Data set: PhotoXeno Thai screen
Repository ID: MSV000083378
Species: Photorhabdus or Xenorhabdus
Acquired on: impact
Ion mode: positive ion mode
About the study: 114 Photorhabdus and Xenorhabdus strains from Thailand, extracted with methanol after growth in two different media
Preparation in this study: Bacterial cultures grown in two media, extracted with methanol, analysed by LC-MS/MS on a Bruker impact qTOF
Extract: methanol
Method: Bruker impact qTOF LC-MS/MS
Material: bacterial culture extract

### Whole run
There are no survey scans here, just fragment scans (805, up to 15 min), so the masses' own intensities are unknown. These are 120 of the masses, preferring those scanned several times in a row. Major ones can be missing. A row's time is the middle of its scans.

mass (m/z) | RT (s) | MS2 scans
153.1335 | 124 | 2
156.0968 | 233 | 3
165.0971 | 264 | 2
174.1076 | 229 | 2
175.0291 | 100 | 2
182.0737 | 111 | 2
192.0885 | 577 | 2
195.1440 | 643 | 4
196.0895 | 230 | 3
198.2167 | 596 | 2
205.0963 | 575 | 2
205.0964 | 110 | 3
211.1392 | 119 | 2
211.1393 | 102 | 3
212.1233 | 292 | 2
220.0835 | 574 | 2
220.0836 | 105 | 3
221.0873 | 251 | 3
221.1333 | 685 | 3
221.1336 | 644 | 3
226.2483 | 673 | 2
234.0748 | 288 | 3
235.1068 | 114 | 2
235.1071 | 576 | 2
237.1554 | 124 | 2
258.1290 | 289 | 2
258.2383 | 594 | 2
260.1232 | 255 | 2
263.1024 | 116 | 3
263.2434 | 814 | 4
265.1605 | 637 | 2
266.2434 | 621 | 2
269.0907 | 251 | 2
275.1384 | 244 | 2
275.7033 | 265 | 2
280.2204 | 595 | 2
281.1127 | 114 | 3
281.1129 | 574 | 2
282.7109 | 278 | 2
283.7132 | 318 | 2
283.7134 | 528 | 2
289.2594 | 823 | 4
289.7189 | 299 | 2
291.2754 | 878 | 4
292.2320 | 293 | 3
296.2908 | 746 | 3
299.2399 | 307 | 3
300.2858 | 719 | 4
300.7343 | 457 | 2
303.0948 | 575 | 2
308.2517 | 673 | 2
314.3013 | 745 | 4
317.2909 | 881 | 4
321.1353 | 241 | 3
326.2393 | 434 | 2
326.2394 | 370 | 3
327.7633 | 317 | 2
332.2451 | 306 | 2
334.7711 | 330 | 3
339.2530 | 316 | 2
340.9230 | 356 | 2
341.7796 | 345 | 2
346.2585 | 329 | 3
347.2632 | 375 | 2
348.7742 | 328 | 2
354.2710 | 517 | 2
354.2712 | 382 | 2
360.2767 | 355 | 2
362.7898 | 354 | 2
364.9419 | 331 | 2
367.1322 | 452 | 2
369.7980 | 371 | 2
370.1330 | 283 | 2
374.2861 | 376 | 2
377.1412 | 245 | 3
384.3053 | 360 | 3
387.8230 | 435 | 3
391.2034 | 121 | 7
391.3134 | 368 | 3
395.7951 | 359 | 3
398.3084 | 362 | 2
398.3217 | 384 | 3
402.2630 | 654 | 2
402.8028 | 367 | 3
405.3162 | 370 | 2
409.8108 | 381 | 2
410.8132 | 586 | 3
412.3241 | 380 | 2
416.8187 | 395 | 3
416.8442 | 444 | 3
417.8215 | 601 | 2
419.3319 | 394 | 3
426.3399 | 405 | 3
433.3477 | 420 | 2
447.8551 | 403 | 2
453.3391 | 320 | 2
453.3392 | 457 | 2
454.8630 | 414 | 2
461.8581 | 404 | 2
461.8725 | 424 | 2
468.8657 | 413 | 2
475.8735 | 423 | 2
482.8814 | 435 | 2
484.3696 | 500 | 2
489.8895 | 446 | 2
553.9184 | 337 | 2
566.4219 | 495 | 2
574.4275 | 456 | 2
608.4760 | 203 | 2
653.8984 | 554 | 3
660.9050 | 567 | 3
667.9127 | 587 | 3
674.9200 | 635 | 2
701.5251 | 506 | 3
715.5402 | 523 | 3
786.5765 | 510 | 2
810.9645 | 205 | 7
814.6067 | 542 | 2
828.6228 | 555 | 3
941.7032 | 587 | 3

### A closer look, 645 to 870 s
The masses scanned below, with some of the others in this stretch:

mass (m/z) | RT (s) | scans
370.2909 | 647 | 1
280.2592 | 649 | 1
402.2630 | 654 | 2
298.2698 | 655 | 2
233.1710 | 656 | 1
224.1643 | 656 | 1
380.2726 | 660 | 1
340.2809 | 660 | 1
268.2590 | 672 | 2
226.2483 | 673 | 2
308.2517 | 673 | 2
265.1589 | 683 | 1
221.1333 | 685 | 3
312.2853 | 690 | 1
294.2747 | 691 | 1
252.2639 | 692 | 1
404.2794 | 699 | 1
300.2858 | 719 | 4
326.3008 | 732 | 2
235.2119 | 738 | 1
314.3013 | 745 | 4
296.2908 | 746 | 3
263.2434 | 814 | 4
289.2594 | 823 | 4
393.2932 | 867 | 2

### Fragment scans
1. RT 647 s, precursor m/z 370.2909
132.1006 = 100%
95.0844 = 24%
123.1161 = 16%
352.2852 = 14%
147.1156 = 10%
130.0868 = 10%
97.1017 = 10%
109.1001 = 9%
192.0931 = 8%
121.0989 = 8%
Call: Best ion formula, uncertain: C21H40NO4+.
Annotated peaks:
  95.0844 C7H11+
  97.1017 C7H13+
  109.1001 C8H13+
  121.0989 C9H13+
  123.1161 C9H15+
  130.0868 C6H12NO2+
  132.1006 C6H14NO2+
  147.1156 C11H15+
  352.2852 C21H38NO3+ (loss of H2O)

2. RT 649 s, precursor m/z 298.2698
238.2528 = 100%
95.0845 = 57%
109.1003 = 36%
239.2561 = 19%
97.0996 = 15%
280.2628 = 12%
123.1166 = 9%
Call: C18H36NO2+; most likely C18H35NO2 as [M+H]+. No structure assigned.
Possible structures for C18H35NO2 [M+H]+ (probability):
  CC(=O)NCCCCCCCC=CCCCCCCCO (in silico) 0.12
  C=CCCCCCCCCCCCC(O)C(C)NC(C)=O (in silico) 0.03
  not listed 0.85
Annotated peaks:
  95.0845 C7H11+
  97.0996 C7H13+
  109.1003 C8H13+ (loss of C10H23NO2)
  123.1166 C9H15+ (loss of C9H21NO2)
  238.2528 C16H32N+ (loss of C2H4O2)
  280.2628 C18H34NO+ (loss of H2O)

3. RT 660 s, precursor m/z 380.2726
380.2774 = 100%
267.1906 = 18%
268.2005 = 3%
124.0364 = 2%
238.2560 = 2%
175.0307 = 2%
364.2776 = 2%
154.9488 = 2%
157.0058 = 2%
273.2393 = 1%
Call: Best ion formula, uncertain: C20H39NNaO4+. This ion alone may not settle the call.
Annotated peaks:
  124.0364 C4H7NNaO2+
  267.1906 C14H28NaO3+ (loss of C6H11NO)
  273.2393 C16H33O3+ (loss of C4H6NNaO)
  380.2774 C20H39NNaO4+ precursor

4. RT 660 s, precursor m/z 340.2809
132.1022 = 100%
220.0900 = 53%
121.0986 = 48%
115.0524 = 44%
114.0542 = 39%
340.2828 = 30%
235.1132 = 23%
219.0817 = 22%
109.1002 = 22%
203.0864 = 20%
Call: Best ion formula, uncertain: C20H38NO3+. A better scan would help confirm this. Some main peaks are unassigned, so the spectrum may be mixed.

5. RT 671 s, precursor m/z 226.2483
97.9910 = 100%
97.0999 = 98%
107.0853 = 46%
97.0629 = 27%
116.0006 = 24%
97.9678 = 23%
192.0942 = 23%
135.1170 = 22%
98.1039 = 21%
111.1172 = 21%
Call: Formula: undetermined. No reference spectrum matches.

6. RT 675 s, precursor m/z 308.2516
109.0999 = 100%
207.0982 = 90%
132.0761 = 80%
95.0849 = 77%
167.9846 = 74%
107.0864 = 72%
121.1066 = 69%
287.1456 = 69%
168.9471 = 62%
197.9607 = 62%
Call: Best ion formula, uncertain: C17H35NNaO2+. This ion alone may not settle the call.

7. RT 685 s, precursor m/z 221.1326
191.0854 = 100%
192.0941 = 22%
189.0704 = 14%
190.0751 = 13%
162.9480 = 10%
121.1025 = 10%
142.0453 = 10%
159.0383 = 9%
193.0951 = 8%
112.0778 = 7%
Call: Formula candidates: C17H17+, score 0.38. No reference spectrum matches.

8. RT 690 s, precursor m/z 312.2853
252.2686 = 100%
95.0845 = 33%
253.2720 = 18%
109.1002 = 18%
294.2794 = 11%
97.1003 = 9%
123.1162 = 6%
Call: Best ion formula, uncertain: C19H38NO2+. A better scan would help confirm this.
Annotated peaks:
  95.0845 C7H11+
  97.1003 C7H13+
  109.1002 C8H13+
  123.1162 C9H15+ (loss of C10H23NO2)
  252.2686 C17H34N+ (loss of C2H4O2)
  294.2794 C19H36NO+ (loss of H2O)

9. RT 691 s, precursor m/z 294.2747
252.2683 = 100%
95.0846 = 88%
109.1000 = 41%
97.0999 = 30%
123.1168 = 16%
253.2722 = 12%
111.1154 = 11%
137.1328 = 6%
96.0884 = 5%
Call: Fragments with one fitting formula: 111.1154 C8H15+, 97.0999 C7H13+. Formula candidates: C19H36NO+, score 0.47. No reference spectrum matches.

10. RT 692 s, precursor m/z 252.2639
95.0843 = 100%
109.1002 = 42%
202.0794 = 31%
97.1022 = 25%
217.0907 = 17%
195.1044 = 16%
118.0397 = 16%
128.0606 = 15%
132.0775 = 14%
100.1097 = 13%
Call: Fragments with one fitting formula: 100.1097 C6H14N+. Formula: undetermined. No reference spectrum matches.

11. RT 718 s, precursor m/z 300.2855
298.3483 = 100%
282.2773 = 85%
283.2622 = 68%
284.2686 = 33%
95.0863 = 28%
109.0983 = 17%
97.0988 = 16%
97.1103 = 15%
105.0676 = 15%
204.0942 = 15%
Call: The ion is C18H38NO2+. Some main peaks are unassigned, so the spectrum may be mixed.

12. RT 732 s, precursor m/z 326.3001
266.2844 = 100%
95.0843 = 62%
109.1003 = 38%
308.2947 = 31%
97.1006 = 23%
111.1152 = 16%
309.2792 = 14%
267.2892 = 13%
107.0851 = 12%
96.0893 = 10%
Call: Best ion formula, uncertain: C20H40NO2+.
Annotated peaks:
  95.0843 C7H11+
  97.1006 C7H13+
  107.0851 C8H11+
  109.1003 C8H13+
  111.1152 C8H15+
  266.2844 C18H36N+ (loss of C2H4O2)
  308.2947 C20H38NO+ (loss of H2O)
  309.2792 C20H37O2+ (loss of NH3)

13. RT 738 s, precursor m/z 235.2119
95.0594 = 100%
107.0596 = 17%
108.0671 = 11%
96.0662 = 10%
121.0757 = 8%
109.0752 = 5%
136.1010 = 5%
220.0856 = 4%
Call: C15H27N2+; most likely C15H26N2 as [M+H]+. No structure assigned.
Annotated peaks:
  95.0594 C5H7N2+ (loss of C10H20)
  107.0596 C6H7N2+ (loss of C9H20)
  109.0752 C6H9N2+ (loss of C9H18)
  121.0757 C7H9N2+ (loss of C8H18)

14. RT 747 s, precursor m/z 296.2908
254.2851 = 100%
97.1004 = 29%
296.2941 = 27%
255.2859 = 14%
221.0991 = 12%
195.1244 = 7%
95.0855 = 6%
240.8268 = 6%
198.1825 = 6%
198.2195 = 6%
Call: Fragments with one fitting formula: 97.1004 C7H13+, 95.0855 C7H11+. Formula candidates: C19H38NO+, score 0.37. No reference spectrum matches.

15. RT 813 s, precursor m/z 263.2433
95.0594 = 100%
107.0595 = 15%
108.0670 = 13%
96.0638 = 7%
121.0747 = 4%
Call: Best ion formula, uncertain: C17H31N2+. A better scan would help confirm this.
Annotated peaks:
  95.0594 C5H7N2+ (loss of C12H24)
  107.0595 C6H7N2+ (loss of C11H24)
  121.0747 C7H9N2+ (loss of C10H22)

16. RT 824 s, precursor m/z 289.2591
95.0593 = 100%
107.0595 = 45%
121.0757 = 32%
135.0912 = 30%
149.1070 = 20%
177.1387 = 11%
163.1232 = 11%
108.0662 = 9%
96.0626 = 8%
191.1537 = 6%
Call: Formula candidates: C19H33N2+, score 0.19. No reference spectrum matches.

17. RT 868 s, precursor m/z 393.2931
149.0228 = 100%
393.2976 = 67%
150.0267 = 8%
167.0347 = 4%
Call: C22H42NaO4+; most likely C22H42O4 as [M+Na]+. No structure assigned.

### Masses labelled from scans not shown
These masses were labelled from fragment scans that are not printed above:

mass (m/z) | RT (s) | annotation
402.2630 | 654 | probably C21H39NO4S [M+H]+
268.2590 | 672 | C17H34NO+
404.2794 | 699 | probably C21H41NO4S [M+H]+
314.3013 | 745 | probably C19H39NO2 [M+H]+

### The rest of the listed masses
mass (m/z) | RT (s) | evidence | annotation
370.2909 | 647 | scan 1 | tentatively C21H40NO4+
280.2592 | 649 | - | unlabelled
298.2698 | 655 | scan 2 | probably C18H35NO2 [M+H]+
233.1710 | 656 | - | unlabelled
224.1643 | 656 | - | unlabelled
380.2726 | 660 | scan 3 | tentatively C20H39NNaO4+
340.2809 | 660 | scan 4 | tentatively C20H38NO3+ (the spectrum may be mixed)
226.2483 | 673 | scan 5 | unlabelled
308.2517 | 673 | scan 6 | tentatively C17H35NNaO2+
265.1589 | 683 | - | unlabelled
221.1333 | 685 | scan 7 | unlabelled
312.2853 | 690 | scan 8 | tentatively C19H38NO2+
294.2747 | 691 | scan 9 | unlabelled
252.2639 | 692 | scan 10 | unlabelled
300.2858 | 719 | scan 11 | probably C18H38NO2+ (the spectrum may be mixed)
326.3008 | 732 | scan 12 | tentatively C20H40NO2+
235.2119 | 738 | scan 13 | probably C15H26N2 [M+H]+
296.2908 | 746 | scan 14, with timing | probably [M+H-H2O]+ of the molecule that gives 314.3013 (C19H39NO2)
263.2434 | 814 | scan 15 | tentatively C17H31N2+
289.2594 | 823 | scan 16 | unlabelled
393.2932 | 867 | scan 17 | probably C22H42O4 [M+Na]+

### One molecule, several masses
- At 745 s, 2 masses probably come from one molecule, C19H39NO2: 314.3013 [M+H]+ and 296.2908 [M+H-H2O]+.